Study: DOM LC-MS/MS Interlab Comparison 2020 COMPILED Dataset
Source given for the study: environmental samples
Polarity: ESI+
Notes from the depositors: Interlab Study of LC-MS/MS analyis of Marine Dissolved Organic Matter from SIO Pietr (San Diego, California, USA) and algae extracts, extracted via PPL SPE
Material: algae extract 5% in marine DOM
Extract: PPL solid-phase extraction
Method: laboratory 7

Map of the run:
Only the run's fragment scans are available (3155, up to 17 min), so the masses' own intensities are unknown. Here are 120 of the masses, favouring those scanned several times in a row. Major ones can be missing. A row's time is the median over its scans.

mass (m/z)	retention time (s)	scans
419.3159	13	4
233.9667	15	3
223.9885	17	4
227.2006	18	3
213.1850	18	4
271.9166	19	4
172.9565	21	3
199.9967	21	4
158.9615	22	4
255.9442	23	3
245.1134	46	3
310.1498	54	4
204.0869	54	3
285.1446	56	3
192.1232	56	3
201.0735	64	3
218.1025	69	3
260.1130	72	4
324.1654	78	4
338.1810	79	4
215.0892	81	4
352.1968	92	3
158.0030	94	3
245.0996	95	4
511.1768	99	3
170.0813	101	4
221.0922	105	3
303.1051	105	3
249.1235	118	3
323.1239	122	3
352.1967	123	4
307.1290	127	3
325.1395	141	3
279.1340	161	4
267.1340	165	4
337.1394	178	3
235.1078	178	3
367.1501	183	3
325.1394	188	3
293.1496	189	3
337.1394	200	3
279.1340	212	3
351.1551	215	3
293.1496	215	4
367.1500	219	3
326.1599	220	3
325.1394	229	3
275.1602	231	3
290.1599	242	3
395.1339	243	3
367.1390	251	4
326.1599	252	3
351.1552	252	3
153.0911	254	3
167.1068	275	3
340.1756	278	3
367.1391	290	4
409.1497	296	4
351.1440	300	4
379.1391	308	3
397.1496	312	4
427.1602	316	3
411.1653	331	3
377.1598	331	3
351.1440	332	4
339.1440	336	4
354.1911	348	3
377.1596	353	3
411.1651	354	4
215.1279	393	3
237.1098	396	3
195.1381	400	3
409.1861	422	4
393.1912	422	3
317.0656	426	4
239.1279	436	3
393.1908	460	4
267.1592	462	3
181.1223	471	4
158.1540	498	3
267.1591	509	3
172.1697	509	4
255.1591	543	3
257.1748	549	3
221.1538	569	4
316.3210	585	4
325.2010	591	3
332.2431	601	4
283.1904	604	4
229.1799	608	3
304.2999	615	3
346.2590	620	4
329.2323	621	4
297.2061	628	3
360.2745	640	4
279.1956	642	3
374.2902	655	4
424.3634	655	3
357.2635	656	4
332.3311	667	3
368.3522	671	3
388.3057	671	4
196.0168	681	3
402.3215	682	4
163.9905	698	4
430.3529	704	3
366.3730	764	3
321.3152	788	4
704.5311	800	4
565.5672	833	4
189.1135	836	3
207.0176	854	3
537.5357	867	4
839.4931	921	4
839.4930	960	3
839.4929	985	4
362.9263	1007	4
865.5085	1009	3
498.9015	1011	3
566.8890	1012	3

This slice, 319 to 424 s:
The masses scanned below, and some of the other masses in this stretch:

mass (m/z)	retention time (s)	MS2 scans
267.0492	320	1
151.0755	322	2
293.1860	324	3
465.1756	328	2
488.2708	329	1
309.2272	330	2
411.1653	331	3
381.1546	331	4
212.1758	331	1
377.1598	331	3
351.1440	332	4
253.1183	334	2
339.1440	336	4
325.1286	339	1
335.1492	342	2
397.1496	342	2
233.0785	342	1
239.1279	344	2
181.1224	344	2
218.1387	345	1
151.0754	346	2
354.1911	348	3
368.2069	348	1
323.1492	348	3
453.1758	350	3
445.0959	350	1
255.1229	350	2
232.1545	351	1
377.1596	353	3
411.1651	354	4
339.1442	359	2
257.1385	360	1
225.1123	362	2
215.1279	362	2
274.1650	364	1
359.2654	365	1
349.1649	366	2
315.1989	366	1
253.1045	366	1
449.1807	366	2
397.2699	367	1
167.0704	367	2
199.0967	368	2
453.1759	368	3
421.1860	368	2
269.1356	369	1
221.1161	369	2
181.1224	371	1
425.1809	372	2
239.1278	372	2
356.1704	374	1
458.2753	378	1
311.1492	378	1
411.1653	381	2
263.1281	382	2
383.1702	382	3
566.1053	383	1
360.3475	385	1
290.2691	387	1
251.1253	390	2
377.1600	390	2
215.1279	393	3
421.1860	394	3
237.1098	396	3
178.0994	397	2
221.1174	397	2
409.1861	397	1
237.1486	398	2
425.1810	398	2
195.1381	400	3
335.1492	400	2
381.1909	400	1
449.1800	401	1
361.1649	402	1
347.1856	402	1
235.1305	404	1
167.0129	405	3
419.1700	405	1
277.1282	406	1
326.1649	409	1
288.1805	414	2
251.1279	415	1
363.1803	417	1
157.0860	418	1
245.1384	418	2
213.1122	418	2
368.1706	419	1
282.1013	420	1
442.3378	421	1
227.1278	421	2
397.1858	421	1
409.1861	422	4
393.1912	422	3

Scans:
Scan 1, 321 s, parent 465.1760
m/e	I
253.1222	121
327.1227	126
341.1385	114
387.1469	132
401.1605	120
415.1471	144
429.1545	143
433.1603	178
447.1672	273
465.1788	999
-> Best ion formula, uncertain: C23H29O10+.
Peak formulas, by exact mass:
253.1222 C17H17O2+
341.1385 C20H21O5+
401.1605 C22H25O7+ loss of CH2O2 + H2O
429.1545 C23H25O8+ loss of 2 H2O
447.1672 C23H27O9+ loss of H2O
465.1788 precursor

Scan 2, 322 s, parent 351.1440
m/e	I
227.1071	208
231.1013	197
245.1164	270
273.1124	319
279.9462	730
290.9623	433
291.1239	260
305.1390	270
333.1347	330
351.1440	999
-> Likely formula C18H22O7 ([M+H]+, ion C18H23O7+).
Peak formulas, by exact mass:
227.1071 C15H15O2+
231.1013 C14H15O3+
273.1124 C16H17O4+ loss of C2H6O3
291.1239 C16H19O5+ loss of C2H4O2
305.1390 C17H21O5+ loss of CH2O2
333.1347 C18H21O6+ loss of H2O
351.1440 precursor

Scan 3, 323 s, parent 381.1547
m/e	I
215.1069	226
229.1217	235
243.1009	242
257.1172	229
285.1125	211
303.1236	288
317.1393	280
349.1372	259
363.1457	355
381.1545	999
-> Likely formula C19H24O8 ([M+H]+, ion C19H25O8+).
Peak formulas, by exact mass:
215.1069 C14H15O2+
257.1172 C16H17O3+
285.1125 C17H17O4+
303.1236 C17H19O5+ loss of C2H6O3
317.1393 C18H21O5+ loss of CH2O2 + H2O
363.1457 C19H23O7+ loss of H2O
381.1545 precursor

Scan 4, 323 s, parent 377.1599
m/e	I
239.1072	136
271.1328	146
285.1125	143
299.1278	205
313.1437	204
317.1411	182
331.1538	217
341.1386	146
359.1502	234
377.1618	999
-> Likely formula C20H24O7 ([M+H]+, ion C20H25O7+).
Peak formulas, by exact mass:
239.1072 C16H15O2+
271.1328 C17H19O3+
285.1125 C17H17O4+ loss of C3H8O3
299.1278 C18H19O4+ loss of C2H6O3
313.1437 C19H21O4+ loss of CH2O2 + H2O
341.1386 C20H21O5+ loss of 2 H2O
359.1502 C20H23O6+ loss of H2O
377.1618 precursor

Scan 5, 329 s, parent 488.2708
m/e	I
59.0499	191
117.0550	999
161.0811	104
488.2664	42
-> Likely formula C20H38O12 ([M+NH4]+, ion C20H42NO12+). Class: Carboxylic acids and derivatives.
Peak formulas, by exact mass:
59.0499 C3H7O+
117.0550 C5H9O3+
161.0811 C7H13O4+
488.2664 precursor
Candidates for C20H38O12 [M+NH4]+, with the chance of each:
COC(=O)COCCOCCOCCOCCOCCOCCOCCOCC(=O)OC 0.46
O=C(O)CCOCCOCCOCCOCCOCCOCCOCCOCCC(=O)O 0.08
not listed 0.46

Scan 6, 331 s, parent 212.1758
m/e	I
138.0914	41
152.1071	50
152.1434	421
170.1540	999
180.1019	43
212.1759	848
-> Likely formula C11H21N3O ([M+H]+, ion C11H22N3O+).
Peak formulas, by exact mass:
138.0914 C8H12NO+ loss of C3H10N2
152.1071 C9H14NO+ loss of C2H8N2
152.1434 C10H18N+ loss of CH4N2O
170.1540 C10H20NO+ loss of CH2N2
212.1759 precursor

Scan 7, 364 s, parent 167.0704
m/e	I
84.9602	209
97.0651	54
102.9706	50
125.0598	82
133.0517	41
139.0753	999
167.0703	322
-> Best ion formula, uncertain: C9H11O3+.
Peak formulas, by exact mass:
97.0651 C6H9O+ loss of C3H2O2
125.0598 C7H9O2+ loss of C2H2O
139.0753 C8H11O2+ loss of CO
167.0703 precursor
Candidates for C9H10O3 [M+H]+, with the chance of each:
3,5-Dimethoxybenzaldehyde, COc1cc(C=O)cc(OC)c1 0.14
not listed 0.86

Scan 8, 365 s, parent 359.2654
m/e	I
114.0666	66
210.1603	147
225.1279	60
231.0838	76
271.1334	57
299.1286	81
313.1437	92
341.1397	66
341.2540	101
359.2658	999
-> Best ion formula, uncertain: C17H35N4O4+. A better scan would help confirm this.

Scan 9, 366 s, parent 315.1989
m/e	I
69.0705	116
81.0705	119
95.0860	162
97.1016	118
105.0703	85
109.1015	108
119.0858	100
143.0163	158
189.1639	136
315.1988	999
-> Precursor ion composition C17H31O3S+; no structure assigned.
Peak formulas, by exact mass:
69.0705 C5H9+
81.0705 C6H9+
95.0860 C7H11+
97.1016 C7H13+
105.0703 C8H9+
109.1015 C8H13+
119.0858 C9H11+
143.0163 C6H7O2S+
189.1639 C14H21+
315.1988 precursor

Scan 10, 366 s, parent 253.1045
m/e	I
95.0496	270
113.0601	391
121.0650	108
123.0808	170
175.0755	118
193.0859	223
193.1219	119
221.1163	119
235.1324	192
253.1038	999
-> Low-mass fragments fit 123.0808 C8H11O+, 113.0601 C6H9O2+, 95.0496 C6H7O+.

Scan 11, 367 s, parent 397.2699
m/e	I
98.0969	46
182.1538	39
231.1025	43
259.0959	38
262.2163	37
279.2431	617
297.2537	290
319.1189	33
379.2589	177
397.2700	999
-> Best ion formula, uncertain: C21H37N2O5+. This ion alone may not settle the call.
Peak formulas, by exact mass:
98.0969 C6H12N+
182.1538 C11H20NO+
279.2431 C17H31N2O+
297.2537 C17H33N2O2+
397.2700 precursor

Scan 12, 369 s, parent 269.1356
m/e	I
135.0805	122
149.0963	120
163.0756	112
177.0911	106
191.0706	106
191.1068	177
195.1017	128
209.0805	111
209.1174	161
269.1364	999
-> Best ion formula, uncertain: C12H22NaO5+. This ion alone may not settle the call.
Peak formulas, by exact mass:
135.0805 C9H11O+
149.0963 C10H13O+
163.0756 C10H11O2+
177.0911 C11H13O2+
191.1068 C12H15O2+
195.1017 C11H15O3+
209.1174 C12H17O3+
269.1364 precursor

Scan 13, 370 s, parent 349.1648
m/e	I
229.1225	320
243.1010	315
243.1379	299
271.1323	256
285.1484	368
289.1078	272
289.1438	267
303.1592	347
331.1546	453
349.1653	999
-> Likely formula C19H24O6 ([M+H]+, ion C19H25O6+).
Peak formulas, by exact mass:
229.1225 C15H17O2+
243.1379 C16H19O2+
285.1484 C18H21O3+ loss of CH2O2 + H2O
289.1078 C16H17O5+ loss of C3H8O
289.1438 C17H21O4+ loss of C2H4O2
303.1592 C18H23O4+ loss of CH2O2
331.1546 C19H23O5+ loss of H2O
349.1653 precursor

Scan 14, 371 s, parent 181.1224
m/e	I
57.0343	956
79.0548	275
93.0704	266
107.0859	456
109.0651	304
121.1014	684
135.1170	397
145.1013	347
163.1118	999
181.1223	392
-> Likely formula C11H16O2 ([M+H]+, ion C11H17O2+).
Peak formulas, by exact mass:
57.0343 C3H5O+
79.0548 C6H7+
93.0704 C7H9+ loss of C4H8O2
107.0859 C8H11+ loss of C3H6O2
109.0651 C7H9O+ loss of C4H8O
121.1014 C9H13+ loss of C2H4O2
135.1170 C10H15+ loss of CH2O2
145.1013 C11H13+ loss of 2 H2O
163.1118 C11H15O+ loss of H2O
181.1223 precursor

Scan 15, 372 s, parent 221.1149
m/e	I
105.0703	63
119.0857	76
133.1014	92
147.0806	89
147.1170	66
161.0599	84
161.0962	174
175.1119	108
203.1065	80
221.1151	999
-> Likely formula C11H18O3 ([M+Na]+, ion C11H18NaO3+).
Peak formulas, by exact mass:
105.0703 C8H9+
119.0857 C9H11+
133.1014 C10H13+
147.0806 C10H11O+
147.1170 C11H15+
161.0962 C11H13O+
221.1151 precursor

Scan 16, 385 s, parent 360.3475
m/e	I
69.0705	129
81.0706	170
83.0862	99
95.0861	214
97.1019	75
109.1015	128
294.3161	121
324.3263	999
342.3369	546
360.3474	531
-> Likely formula C21H45NO3 ([M+H]+, ion C21H46NO3+).
Peak formulas, by exact mass:
69.0705 C5H9+
81.0706 C6H9+
83.0862 C6H11+
95.0861 C7H11+
97.1019 C7H13+
109.1015 C8H13+
294.3161 C20H40N+
324.3263 C21H42NO+ loss of 2 H2O
342.3369 C21H44NO2+ loss of H2O
360.3474 precursor

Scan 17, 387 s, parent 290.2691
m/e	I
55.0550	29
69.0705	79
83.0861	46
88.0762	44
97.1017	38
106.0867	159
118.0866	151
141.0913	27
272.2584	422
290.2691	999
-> The ion is C16H36NO3+.
Peak formulas, by exact mass:
55.0550 C4H7+
69.0705 C5H9+
83.0861 C6H11+
88.0762 C4H10NO+
97.1017 C7H13+
106.0867 C4H12NO2+
118.0866 C5H12NO2+
141.0913 C8H13O2+
272.2584 C16H34NO2+ loss of H2O
290.2691 precursor

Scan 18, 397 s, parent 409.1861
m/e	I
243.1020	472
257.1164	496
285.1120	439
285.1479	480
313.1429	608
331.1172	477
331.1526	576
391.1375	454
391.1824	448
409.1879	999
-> The ion is C21H29O8+. A better scan would help confirm this.

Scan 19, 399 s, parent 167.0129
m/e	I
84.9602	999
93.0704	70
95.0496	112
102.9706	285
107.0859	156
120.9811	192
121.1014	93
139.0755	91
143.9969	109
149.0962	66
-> Likely calcium adduct ion: CaC5H7N2O2+.

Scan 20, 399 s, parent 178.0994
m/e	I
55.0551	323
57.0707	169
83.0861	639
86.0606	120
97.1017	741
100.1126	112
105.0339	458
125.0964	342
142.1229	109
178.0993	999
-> Likely formula C8H16ClNO ([M+H]+, ion C8H17ClNO+).
Peak formulas, by exact mass:
55.0551 C4H7+
57.0707 C4H9+
83.0861 C6H11+ loss of C2H6ClNO
86.0606 C4H8NO+ loss of C4H9Cl
97.1017 C7H13+ loss of CH4ClNO
100.1126 C6H14N+ loss of C2H3ClO
142.1229 C8H16NO+ loss of HCl
178.0993 precursor
Candidates for C8H16ClNO [M+H]+, with the chance of each:
8-chlorooctanamide, NC(=O)CCCCCCCCl 0.34
3-chlorooctanamide, CCCCCC(Cl)CC(N)=O 0.06
not listed 0.60

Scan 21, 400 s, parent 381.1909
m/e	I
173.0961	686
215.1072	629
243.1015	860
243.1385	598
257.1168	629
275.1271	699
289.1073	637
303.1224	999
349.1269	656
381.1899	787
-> Likely formula C20H28O7 ([M+H]+, ion C20H29O7+). A better scan would help confirm this.
Peak formulas, by exact mass:
173.0961 C12H13O+
215.1072 C14H15O2+
243.1385 C16H19O2+
381.1899 precursor

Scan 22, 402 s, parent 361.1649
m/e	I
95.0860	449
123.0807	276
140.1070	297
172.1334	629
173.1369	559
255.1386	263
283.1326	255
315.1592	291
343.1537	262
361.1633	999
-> Precursor loses CH2O2 to 315.1592. Low-mass fragments fit 172.1334 C9H18NO2+, 140.1070 C8H14NO+, 123.0807 C8H11O+, 95.0860 C7H11+.

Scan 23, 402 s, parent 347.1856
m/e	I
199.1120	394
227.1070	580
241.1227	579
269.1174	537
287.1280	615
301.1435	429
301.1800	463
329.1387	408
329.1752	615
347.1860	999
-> The ion is C20H27O5+.
Peak formulas, by exact mass:
199.1120 C14H15O+
227.1070 C15H15O2+
241.1227 C16H17O2+
269.1174 C17H17O3+
287.1280 C17H19O4+ loss of C3H8O
301.1435 C18H21O4+ loss of C2H6O
301.1800 C19H25O3+ loss of CH2O2
329.1752 C20H25O4+ loss of H2O
347.1860 precursor

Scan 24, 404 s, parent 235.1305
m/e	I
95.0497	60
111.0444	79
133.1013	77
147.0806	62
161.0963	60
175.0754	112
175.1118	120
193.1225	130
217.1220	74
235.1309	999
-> Likely formula C12H20O3 ([M+Na]+, ion C12H20NaO3+).
Peak formulas, by exact mass:
95.0497 C6H7O+
111.0444 C6H7O2+
133.1013 C10H13+
147.0806 C10H11O+
161.0963 C11H13O+
175.1118 C12H15O+
193.1225 C12H17O2+
235.1309 precursor

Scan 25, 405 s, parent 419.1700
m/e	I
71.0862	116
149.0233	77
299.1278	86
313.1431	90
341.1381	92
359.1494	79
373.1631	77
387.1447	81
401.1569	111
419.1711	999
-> Likely formula C22H26O8 ([M+H]+, ion C22H27O8+). A better scan would help confirm this.
Peak formulas, by exact mass:
71.0862 C5H11+
149.0233 C8H5O3+
299.1278 C18H19O4+
359.1494 C20H23O6+ loss of C2H4O2
387.1447 C21H23O7+ loss of CH4O
419.1711 precursor

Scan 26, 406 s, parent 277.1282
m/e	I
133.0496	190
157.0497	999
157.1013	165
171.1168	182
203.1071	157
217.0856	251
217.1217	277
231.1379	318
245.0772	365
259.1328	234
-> Tentatively Triethyl citrate, CCOC(=O)CC(O)(CC(=O)OCC)C(=O)OCC or a related isomer (C12H20O7, [M+H]+).

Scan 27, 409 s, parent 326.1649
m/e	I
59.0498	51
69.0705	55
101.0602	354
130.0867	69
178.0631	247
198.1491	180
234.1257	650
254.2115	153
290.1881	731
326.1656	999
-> Precursor loses HCl to 290.1881. Low-mass fragments fit 130.0867 C6H12NO2+, 101.0602 C5H9O2+, 69.0705 C5H9+, 59.0498 C3H7O+.

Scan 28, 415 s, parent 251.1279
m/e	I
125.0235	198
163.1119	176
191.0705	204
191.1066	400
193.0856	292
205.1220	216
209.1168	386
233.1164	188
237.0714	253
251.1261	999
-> Precursor loses CH2O2 to 205.1220, C2H4O2 to 191.1066. Low-mass fragments fit 163.1119 C11H15O+, 125.0235 C6H5O3+.

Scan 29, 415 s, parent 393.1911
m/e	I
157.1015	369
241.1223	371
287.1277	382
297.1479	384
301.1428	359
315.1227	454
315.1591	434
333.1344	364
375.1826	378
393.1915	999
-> The ion is C21H29O7+.

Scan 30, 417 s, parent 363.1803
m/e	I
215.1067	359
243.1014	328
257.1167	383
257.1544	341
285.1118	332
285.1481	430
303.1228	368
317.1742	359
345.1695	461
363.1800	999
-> Likely formula C20H26O6 ([M+H]+, ion C20H27O6+).
Peak formulas, by exact mass:
215.1067 C14H15O2+
243.1014 C15H15O3+
257.1544 C17H21O2+
303.1228 C17H19O5+ loss of C3H8O
363.1800 precursor

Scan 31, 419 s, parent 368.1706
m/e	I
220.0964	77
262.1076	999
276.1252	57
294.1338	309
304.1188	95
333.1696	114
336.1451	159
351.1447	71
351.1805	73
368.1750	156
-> Best ion formula, uncertain: C18H26NO7+.
Peak formulas, by exact mass:
262.1076 C14H16NO4+
294.1338 C15H20NO5+ loss of C3H6O2
304.1188 C16H18NO5+
336.1451 C17H22NO6+ loss of CH4O
351.1447 C18H23O7+ loss of NH3
368.1750 precursor

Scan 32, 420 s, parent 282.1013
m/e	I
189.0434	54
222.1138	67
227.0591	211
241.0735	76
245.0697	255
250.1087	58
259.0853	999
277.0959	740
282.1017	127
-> Likely metal adduct ion.

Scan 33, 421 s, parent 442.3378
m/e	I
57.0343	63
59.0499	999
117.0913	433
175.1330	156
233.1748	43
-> [M+NH4]+ of C21H44O8, probably PPG (7), CC(O)COC(C)COC(C)COC(C)COC(C)COC(C)COC(C)CO. Class: Organooxygen compounds.
Peak formulas, by exact mass:
57.0343 C3H5O+
59.0499 C3H7O+
117.0913 C6H13O2+
175.1330 C9H19O3+
233.1748 C12H25O4+
Candidates for C21H44O8 [M+NH4]+, with the chance of each:
PPG (7), CC(O)COC(C)COC(C)COC(C)COC(C)COC(C)COC(C)CO 0.84
CC(O)COCC(C)OCC(C)OCC(C)OCC(C)OCC(C)OCC(C)O 0.03
not listed 0.13

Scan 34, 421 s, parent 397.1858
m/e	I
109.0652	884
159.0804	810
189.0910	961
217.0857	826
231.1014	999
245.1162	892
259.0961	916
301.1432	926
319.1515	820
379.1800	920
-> The ion is C20H29O8+.
Peak formulas, by exact mass:
109.0652 C7H9O+
159.0804 C11H11O+
189.0910 C12H13O2+
217.0857 C13H13O3+
231.1014 C14H15O3+

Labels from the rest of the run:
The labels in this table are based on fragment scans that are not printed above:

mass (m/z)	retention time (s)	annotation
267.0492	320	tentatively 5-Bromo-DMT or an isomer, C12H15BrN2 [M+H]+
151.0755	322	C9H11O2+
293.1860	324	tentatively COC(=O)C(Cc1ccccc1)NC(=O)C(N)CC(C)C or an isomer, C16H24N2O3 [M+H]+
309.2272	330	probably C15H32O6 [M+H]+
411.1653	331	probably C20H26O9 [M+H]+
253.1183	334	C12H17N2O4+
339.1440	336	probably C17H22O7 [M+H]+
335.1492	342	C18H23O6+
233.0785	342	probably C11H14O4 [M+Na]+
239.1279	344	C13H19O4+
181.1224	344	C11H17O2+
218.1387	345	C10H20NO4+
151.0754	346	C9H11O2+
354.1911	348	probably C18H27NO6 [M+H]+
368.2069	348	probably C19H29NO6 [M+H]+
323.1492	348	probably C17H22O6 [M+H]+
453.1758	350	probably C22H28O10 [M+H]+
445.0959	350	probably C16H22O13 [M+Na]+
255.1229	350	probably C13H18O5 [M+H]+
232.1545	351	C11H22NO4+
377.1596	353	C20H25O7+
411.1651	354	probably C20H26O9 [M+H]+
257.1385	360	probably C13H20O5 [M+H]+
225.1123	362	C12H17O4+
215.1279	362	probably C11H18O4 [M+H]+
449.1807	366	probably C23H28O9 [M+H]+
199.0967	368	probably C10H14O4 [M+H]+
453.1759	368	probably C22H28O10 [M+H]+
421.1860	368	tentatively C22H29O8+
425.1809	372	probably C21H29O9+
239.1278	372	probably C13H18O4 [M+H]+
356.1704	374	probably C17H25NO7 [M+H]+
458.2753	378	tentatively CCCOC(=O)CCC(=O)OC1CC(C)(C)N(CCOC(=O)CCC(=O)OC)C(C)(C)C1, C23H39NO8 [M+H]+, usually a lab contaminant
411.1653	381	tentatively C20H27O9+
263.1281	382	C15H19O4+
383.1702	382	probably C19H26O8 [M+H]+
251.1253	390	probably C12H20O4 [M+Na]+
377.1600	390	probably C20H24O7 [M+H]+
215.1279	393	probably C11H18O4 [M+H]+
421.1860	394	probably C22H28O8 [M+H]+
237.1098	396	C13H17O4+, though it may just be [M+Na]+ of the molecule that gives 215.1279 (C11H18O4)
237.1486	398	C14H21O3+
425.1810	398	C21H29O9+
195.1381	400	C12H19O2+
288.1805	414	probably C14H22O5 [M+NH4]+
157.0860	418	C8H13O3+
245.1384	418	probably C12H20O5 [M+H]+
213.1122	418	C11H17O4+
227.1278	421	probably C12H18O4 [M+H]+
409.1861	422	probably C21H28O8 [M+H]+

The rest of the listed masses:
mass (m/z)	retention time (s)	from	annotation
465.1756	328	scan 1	tentatively C23H29O10+
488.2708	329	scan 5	probably C20H38O12 [M+NH4]+
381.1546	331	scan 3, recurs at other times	probably C19H24O8 [M+H]+ (perhaps background, or a peak's tail)
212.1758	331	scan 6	probably C11H21N3O [M+H]+
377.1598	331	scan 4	probably C20H24O7 [M+H]+
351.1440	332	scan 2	probably C18H22O7 [M+H]+
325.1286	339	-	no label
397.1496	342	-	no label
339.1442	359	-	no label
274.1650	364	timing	probably [M+NH4]+ of the molecule that gives 257.1385 (C13H20O5)
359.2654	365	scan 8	tentatively C17H35N4O4+
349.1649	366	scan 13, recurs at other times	probably C19H24O6 [M+H]+ (perhaps background, or a peak's tail)
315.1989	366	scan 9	C17H31O3S+
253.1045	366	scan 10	no label
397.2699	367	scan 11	tentatively C21H37N2O5+
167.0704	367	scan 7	tentatively C9H11O3+
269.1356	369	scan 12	tentatively C12H22NaO5+
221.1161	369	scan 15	probably C11H18O3 [M+Na]+
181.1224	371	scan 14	probably C11H16O2 [M+H]+
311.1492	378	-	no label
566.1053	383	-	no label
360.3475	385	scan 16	probably C21H45NO3 [M+H]+
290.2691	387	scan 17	C16H36NO3+
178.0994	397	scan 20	probably C8H16ClNO [M+H]+
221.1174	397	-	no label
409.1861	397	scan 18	probably C21H29O8+
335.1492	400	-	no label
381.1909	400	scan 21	probably C20H28O7 [M+H]+
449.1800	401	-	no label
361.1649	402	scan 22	no label
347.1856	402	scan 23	C20H27O5+
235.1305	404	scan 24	probably C12H20O3 [M+Na]+
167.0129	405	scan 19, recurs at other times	probably a calcium adduct ion (perhaps background, or a peak's tail)
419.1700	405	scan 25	probably C22H26O8 [M+H]+
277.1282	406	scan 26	tentatively Triethyl citrate or an isomer, C12H20O7 [M+H]+, usually a lab contaminant
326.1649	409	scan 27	no label
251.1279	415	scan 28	no label
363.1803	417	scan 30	probably C20H26O6 [M+H]+
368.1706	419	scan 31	tentatively C18H26NO7+
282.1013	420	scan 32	probably a metal adduct ion
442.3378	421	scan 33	likely PPG (7), C21H44O8 [M+NH4]+, usually a lab contaminant
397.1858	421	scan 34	C20H29O8+
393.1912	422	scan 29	probably C21H29O7+

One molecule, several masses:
- At 360 s, 2 masses probably come from one molecule, C13H20O5: 257.1385 [M+H]+ and 274.1650 [M+NH4]+.